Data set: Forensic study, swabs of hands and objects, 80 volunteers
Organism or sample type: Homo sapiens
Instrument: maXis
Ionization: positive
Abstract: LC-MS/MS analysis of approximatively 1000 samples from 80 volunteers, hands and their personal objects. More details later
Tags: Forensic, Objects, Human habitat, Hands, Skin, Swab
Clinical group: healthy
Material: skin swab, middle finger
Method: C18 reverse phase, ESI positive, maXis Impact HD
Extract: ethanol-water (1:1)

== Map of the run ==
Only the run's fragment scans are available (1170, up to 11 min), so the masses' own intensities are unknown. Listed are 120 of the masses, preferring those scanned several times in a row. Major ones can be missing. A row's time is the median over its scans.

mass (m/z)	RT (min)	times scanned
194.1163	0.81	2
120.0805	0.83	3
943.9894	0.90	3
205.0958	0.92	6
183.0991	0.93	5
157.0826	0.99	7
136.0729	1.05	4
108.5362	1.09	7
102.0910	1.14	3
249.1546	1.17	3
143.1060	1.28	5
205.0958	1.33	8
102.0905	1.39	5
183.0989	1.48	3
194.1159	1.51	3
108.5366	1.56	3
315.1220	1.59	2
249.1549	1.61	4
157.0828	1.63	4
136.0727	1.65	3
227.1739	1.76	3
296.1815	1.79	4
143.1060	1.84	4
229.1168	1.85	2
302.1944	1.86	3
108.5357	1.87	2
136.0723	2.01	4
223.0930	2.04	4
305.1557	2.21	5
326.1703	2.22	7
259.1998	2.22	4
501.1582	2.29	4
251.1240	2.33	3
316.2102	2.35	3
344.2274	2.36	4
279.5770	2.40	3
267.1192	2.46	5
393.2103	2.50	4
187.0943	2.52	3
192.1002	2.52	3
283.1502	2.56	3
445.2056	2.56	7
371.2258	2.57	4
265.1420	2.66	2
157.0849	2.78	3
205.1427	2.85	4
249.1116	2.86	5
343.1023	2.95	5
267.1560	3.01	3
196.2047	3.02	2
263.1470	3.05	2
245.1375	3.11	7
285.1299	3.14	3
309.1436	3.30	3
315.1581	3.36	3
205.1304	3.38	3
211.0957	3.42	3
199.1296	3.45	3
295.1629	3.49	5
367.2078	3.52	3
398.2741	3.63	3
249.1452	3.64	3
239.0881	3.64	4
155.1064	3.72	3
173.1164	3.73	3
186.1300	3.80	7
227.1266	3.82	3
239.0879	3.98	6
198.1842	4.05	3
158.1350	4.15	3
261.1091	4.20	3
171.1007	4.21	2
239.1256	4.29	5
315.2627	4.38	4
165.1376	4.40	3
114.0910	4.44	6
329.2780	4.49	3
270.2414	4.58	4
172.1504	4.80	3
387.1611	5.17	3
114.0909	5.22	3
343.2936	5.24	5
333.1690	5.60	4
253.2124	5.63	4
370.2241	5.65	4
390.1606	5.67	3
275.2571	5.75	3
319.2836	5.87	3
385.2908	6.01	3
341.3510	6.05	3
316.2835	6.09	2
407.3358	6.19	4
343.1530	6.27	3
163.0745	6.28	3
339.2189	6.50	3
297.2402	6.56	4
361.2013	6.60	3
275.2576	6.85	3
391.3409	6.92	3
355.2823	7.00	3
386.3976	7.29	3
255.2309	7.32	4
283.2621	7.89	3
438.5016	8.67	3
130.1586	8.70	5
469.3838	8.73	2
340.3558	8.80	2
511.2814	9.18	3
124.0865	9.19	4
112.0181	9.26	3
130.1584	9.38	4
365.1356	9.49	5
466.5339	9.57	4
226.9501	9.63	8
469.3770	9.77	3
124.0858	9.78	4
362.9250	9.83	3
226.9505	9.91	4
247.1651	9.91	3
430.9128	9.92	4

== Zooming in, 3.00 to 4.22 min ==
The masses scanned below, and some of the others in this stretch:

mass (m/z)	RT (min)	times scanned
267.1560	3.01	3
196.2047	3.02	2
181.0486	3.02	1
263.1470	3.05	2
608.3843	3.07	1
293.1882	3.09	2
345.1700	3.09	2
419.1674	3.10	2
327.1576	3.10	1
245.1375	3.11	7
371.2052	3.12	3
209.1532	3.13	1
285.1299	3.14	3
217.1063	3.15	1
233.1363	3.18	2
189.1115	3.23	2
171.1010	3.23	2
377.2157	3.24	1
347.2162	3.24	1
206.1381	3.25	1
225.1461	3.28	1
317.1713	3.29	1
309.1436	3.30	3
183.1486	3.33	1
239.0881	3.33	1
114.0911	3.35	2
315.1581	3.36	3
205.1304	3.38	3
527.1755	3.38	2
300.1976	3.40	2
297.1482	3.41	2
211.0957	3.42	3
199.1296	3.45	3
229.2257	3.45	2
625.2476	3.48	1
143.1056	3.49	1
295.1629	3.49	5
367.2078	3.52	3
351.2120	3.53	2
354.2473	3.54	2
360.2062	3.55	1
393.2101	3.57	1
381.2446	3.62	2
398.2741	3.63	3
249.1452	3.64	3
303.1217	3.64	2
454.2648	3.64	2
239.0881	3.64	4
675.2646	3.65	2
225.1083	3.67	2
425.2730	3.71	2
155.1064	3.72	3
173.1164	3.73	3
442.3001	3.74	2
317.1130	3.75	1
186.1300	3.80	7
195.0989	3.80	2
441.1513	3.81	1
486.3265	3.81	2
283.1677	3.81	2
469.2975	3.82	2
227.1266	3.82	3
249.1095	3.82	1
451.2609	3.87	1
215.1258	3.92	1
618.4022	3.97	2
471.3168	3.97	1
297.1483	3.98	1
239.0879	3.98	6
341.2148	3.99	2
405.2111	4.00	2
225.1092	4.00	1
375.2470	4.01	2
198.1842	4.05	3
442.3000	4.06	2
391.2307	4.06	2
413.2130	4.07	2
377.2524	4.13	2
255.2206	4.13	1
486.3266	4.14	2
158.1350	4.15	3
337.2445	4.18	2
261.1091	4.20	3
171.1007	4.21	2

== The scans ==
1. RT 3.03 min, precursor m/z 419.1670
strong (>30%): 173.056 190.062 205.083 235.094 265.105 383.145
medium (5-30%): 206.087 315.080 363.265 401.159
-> Ion formula C22H27O8+; adduct and structure open. This scan alone may not settle the call. Some main peaks are unassigned, so the spectrum may be mixed.

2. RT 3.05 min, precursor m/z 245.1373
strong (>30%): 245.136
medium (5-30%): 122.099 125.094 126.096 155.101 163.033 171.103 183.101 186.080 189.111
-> Ion formula probably C12H21O5+.

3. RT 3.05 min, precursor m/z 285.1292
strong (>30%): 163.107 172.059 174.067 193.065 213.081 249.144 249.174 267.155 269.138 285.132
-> Ion formula probably C12H22NaO6+. Another ion of the same compound would help confirm this. Some main peaks are unassigned, so the spectrum may be mixed.

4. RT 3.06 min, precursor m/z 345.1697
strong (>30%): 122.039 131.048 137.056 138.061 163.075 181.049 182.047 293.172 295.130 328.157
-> Ion formula probably C20H25O5+. Some main peaks are unassigned, so the spectrum may be mixed.

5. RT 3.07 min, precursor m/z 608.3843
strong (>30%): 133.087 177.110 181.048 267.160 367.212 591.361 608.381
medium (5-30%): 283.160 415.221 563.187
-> Ion formula C26H58NO14+; adduct and structure open. This scan alone may not settle the call.

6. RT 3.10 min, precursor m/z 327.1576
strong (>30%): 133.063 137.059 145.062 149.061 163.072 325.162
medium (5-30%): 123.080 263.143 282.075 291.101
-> Mass differences fit CH2O2 + H2O to 263.143. Formula: undetermined. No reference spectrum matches.

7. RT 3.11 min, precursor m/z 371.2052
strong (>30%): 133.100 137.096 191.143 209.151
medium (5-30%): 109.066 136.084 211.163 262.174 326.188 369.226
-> Ion formula C19H31O7+; adduct and structure open. Estimated probability 0.92.
Assigned peaks:
133.100 C10H13+
137.096 C9H13O+
191.143 C13H19O+ (loss of C6H12O6)
209.151 C13H21O2+ (loss of C6H10O5)

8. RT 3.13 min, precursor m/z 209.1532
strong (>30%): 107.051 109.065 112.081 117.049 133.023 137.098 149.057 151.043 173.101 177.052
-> Ion formula C13H21O2+; adduct and structure open. Some main peaks are unassigned, so the spectrum may be mixed.

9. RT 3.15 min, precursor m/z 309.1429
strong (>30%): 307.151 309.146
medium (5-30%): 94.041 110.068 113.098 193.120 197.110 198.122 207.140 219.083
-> Ion formula probably C15H21N2O5+. This scan alone may not settle the call.

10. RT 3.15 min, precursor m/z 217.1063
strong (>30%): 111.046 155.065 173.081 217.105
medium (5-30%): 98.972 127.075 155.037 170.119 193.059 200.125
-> Ion formula probably C10H17O5+. Some main peaks are unassigned, so the spectrum may be mixed.

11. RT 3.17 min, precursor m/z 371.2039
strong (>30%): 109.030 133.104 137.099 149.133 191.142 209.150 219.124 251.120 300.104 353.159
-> Ion formula C19H31O7+; adduct and structure open. This scan alone may not settle the call. Some main peaks are unassigned, so the spectrum may be mixed.

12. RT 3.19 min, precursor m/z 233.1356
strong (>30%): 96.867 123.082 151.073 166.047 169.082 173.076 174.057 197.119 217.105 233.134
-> Formula: undetermined. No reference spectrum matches.

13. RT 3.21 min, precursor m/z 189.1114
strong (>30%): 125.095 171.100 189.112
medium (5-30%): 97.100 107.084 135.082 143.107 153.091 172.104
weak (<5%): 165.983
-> C9H16O4, seen as [M+H]+. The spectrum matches Azelaic acid, C(CCCCCCC(=O)O)C(=O)O (MSI level 2). Lipid shorthand: FA 9:1;O2. (Lipids and lipid-like molecules > Fatty Acyls).
Assigned peaks:
97.100 C7H13+ (loss of C2H4O4)
107.084 C8H11+
125.095 C8H13O+ (loss of CH2O2 + H2O)
143.107 C8H15O2+ (loss of CH2O2)
153.091 C9H13O2+ (loss of 2 H2O)
171.100 C9H15O3+ (loss of H2O)
189.112 C9H17O4+ precursor

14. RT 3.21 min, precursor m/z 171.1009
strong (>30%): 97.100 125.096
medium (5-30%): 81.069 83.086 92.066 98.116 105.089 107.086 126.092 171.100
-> Appears at about the same time as scan 13, and the two masses fit one molecule, C9H16O4, as [M+H]+ there and [M+H-H2O]+ here. The ion is then C9H15O3+.
Assigned peaks:
81.069 C6H9+ (loss of C3H6O3)
83.086 C6H11+ (loss of C3H4O3)
97.100 C7H13+ (loss of C2H2O3)
107.086 C8H11+ (loss of CH2O2 + H2O)
125.096 C8H13O+ (loss of CH2O2)
171.100 C9H15O3+ precursor
Ranked candidates for C9H14O3 [M+H]+:
0.05 3-butyl-3-methyloxolane-2,5-dione, CCCCC1(C)CC(=O)OC1=O
0.05 3,3,4,4-tetramethyloxane-2,6-dione, CC1(C)CC(=O)OC(=O)C1(C)C
0.03 3-methyl-3-propyloxane-2,6-dione, CCCC1(C)CCC(=O)OC1=O
0.87 other

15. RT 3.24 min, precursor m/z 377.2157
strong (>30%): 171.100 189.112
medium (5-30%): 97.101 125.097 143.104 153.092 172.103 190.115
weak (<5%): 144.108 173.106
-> Comes out with scan 13, and the two masses fit one molecule, C9H16O4, as [M+H]+ there and [2M+H]+ here. The ion is then C18H33O8+.
Assigned peaks:
97.101 C7H13+
125.097 C8H13O+
153.092 C9H13O2+
171.100 C9H15O3+
189.112 C9H17O4+ (loss of C9H16O4)

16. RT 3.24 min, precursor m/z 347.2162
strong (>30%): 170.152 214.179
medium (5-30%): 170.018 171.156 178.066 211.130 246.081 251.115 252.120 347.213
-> Ion C16H31N2O6+, likely [M+H]+ of C16H30N2O6; structure open. Estimated probability 0.74. Likely class: Carboxylic acids and derivatives.
Assigned peaks:
170.152 C10H20NO+ (loss of C6H11NO5)
214.179 C12H24NO2+ (loss of C4H7NO4)
252.120 C13H18NO4+
347.213 C16H31N2O6+ precursor
Ranked candidates for C16H30N2O6 [M+H]+:
0.45 CCCCCCCC(=O)NCCN(CCOCC(=O)O)CC(=O)O
0.15 CCCCCCCC(=O)NCC[N+](CCO)(CC(=O)[O-])CC(=O)O
0.03 CCCCCCCC(=O)NCCN(CC(=O)O)C(C)OCC(=O)O
0.37 other

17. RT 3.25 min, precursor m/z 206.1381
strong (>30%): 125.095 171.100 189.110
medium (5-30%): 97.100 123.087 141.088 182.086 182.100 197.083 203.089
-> Appears at about the same time as scan 13, and together they fit one molecule, C9H16O4, as [M+H]+ there and [M+NH4]+ here. The ion is then C9H20NO4+.

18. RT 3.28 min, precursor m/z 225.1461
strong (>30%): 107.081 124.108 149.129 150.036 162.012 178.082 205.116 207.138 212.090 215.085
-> Ion formula probably C13H21O3+. This scan alone may not settle the call. Some main peaks are unassigned, so the spectrum may be mixed.

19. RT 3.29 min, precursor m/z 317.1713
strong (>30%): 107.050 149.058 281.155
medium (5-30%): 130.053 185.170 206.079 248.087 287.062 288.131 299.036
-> Ion formula probably C19H25O4+. This scan alone may not settle the call. Some main peaks are unassigned, so the spectrum may be mixed.

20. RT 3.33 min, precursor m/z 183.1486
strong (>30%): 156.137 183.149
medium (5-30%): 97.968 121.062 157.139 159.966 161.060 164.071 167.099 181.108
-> Ion formula probably C10H19N2O+. Estimated probability 0.59.
Assigned peaks:
156.137 C9H18NO+ (loss of HCN)
183.149 C10H19N2O+ precursor

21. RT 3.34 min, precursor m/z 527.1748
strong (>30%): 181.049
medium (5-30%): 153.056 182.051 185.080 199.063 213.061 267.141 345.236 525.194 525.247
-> Ion formula probably C24H31O13+. Estimated probability 0.85.
Assigned peaks:
181.049 C9H9O4+
185.080 C9H13O4+
213.061 C6H13O8+
267.141 C11H23O7+

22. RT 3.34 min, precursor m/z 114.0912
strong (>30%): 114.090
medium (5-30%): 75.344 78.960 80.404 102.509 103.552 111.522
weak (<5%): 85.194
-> Ion formula C6H12NO+; adduct and structure open. This scan alone may not settle the call.

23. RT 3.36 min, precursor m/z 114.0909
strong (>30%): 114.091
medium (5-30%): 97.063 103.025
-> Ion formula C6H12NO+; adduct and structure open. This scan alone may not settle the call.

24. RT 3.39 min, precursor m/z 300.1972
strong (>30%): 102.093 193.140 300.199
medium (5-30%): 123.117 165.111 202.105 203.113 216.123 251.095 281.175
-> Small ions: 123.117 C9H15+. Formula: undetermined. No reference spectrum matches.

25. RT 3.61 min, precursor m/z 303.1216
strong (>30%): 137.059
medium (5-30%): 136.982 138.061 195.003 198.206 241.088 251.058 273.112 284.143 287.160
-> Ion formula C17H19O5+; adduct and structure open. Estimated probability 0.94.
Assigned peaks:
137.059 C8H9O2+ (loss of C9H10O3)
273.112 C16H17O4+ (loss of CH2O)

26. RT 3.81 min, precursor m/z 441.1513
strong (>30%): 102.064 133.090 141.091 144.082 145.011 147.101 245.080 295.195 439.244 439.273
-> Ion formula probably C22H26NaO8+. Another ion of the same compound would help confirm this. Some main peaks are unassigned, so the spectrum may be mixed.

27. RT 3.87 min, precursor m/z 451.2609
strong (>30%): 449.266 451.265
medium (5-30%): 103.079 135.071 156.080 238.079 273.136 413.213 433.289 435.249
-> Small ions: 156.080 C11H10N+. Formula: undetermined. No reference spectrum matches.

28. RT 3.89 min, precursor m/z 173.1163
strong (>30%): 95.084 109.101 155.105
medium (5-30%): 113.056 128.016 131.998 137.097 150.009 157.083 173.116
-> Ion C9H17O3+, likely [M+H]+ of C9H16O3; structure open. Estimated probability 0.93.
Assigned peaks:
109.101 C8H13+ (loss of CH2O2 + H2O)
137.097 C9H13O+ (loss of 2 H2O)
155.105 C9H15O2+ (loss of H2O)
173.116 C9H17O3+ precursor

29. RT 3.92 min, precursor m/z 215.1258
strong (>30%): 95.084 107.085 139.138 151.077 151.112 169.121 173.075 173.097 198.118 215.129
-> Ion formula probably C11H19O4+. This scan alone may not settle the call. Some main peaks are unassigned, so the spectrum may be mixed.

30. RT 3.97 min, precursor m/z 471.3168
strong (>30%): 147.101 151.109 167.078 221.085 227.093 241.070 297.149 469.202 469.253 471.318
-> Ion formula probably C22H47O10+. This scan alone may not settle the call. Some main peaks are unassigned, so the spectrum may be mixed.

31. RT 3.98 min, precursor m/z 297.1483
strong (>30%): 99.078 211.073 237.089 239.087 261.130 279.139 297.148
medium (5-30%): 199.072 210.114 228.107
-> Ion formula probably C19H21O3+. Some main peaks are unassigned, so the spectrum may be mixed.

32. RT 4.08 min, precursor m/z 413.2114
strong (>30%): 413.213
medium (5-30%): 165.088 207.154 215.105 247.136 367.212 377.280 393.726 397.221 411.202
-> Ion formula probably C20H32F2NaO5+. Another ion of the same compound would help confirm this.

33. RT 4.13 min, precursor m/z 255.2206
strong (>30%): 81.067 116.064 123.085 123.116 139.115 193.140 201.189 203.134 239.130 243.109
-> Mass differences fit 3 H2O to 201.189. Formula: undetermined. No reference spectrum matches.

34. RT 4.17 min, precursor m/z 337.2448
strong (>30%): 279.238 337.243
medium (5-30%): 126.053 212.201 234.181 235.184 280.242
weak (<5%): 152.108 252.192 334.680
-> Ion formula C17H34N2NaO3+; adduct and structure open. Another ion of the same compound would help confirm this. Estimated probability 0.92.
Assigned peaks:
126.053 C4H9NNaO2+
152.108 C9H14NO+
212.201 C13H26NO+ (loss of C4H8NNaO2)
234.181 C13H25NNaO+ (loss of C4H9NO2)
252.192 C13H27NNaO2+ (loss of C4H7NO)
279.238 C15H32N2NaO+ (loss of C2H2O2)
337.243 C17H34N2NaO3+ precursor

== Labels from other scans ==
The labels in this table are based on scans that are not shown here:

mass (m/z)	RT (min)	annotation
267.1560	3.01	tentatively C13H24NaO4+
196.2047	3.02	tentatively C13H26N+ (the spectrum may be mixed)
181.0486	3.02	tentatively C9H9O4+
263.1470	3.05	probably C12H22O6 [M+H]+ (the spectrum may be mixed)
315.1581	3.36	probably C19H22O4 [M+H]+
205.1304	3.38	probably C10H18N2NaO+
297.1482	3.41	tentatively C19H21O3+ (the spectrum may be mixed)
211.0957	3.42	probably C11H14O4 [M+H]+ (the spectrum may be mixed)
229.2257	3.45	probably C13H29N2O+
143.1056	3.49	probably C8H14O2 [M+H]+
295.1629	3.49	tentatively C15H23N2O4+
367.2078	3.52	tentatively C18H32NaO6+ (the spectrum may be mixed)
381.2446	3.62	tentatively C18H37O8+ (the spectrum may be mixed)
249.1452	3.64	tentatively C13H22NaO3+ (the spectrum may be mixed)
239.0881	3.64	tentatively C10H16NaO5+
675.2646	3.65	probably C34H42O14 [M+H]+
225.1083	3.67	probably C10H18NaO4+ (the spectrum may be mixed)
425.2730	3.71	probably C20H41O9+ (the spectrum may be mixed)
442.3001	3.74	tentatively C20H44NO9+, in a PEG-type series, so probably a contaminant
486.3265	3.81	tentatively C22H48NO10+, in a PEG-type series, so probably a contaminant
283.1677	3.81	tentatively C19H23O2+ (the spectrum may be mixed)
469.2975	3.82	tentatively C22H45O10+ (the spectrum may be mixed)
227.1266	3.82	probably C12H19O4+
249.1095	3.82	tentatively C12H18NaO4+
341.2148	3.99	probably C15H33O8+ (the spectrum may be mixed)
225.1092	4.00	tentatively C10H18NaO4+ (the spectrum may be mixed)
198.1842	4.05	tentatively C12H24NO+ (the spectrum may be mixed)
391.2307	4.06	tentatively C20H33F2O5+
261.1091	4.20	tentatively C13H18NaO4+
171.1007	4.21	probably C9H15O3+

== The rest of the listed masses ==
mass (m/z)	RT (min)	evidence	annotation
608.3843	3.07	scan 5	probably C26H58NO14+
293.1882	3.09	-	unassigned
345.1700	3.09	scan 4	tentatively C20H25O5+ (the spectrum may be mixed)
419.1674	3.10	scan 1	probably C22H27O8+ (the spectrum may be mixed)
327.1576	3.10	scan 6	unassigned
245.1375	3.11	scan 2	tentatively C12H21O5+
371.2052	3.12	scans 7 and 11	C19H31O7+
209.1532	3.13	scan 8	probably C13H21O2+ (the spectrum may be mixed)
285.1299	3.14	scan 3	tentatively C12H22NaO6+ (the spectrum may be mixed)
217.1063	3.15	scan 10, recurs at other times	tentatively C10H17O5+ (the spectrum may be mixed) (perhaps background, or a peak's tail)
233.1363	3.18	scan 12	unassigned
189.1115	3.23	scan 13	putatively Azelaic acid, C9H16O4 [M+H]+
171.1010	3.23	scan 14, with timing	probably [M+H-H2O]+ of the molecule that gives 189.1115 (putatively Azelaic acid)
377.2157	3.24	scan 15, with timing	probably [2M+H]+ of the molecule that gives 189.1115 (putatively Azelaic acid)
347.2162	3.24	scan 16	probably C16H30N2O6 [M+H]+
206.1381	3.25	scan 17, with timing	probably [M+NH4]+ of the molecule that gives 189.1115 (putatively Azelaic acid)
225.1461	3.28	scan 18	tentatively C13H21O3+ (the spectrum may be mixed)
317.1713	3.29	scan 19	tentatively C19H25O4+ (the spectrum may be mixed)
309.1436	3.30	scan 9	tentatively C15H21N2O5+
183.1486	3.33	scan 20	tentatively C10H19N2O+
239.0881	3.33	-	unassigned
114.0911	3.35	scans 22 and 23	probably C6H12NO+
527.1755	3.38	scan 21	tentatively C24H31O13+
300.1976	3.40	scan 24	unassigned
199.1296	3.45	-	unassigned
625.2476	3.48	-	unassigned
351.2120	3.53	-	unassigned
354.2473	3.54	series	probably a PEG-type polymer or detergent, in a series 44.026 Da apart in neutral mass
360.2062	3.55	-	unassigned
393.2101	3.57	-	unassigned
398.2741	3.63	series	probably a PEG-type polymer or detergent, in a series 44.026 Da apart in neutral mass
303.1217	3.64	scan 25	C17H19O5+
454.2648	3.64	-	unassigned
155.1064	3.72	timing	probably [M+H-H2O]+ of the molecule that gives 173.1164 (C9H16O3)
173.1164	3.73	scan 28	probably C9H16O3 [M+H]+
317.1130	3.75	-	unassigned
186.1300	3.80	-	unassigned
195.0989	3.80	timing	probably [M+Na]+ of the molecule that gives 173.1164 (C9H16O3)
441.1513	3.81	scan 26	tentatively C22H26NaO8+ (the spectrum may be mixed)
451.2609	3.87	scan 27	unassigned
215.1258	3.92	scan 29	tentatively C11H19O4+ (the spectrum may be mixed)
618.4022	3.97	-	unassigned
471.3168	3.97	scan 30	tentatively C22H47O10+ (the spectrum may be mixed)
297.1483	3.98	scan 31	tentatively C19H21O3+ (the spectrum may be mixed)
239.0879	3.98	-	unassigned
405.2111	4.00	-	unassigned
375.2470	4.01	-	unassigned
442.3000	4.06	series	probably a PEG-type polymer or detergent, in a series 44.026 Da apart in neutral mass
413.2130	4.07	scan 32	tentatively C20H32F2NaO5+
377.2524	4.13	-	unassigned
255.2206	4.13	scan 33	unassigned
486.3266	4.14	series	probably a PEG-type polymer or detergent, in a series 44.026 Da apart in neutral mass
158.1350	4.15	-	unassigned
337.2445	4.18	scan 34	probably C17H34N2NaO3+

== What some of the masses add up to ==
- At 3.23 min, 4 masses probably come from one molecule, putatively Azelaic acid (C9H16O4): 189.1115 [M+H]+, 206.1381 [M+NH4]+, 171.1010 [M+H-H2O]+ and 377.2157 [2M+H]+.
- At 3.73 min, 3 masses probably come from one molecule, C9H16O3: 173.1164 [M+H]+, 195.0989 [M+Na]+ and 155.1064 [M+H-H2O]+.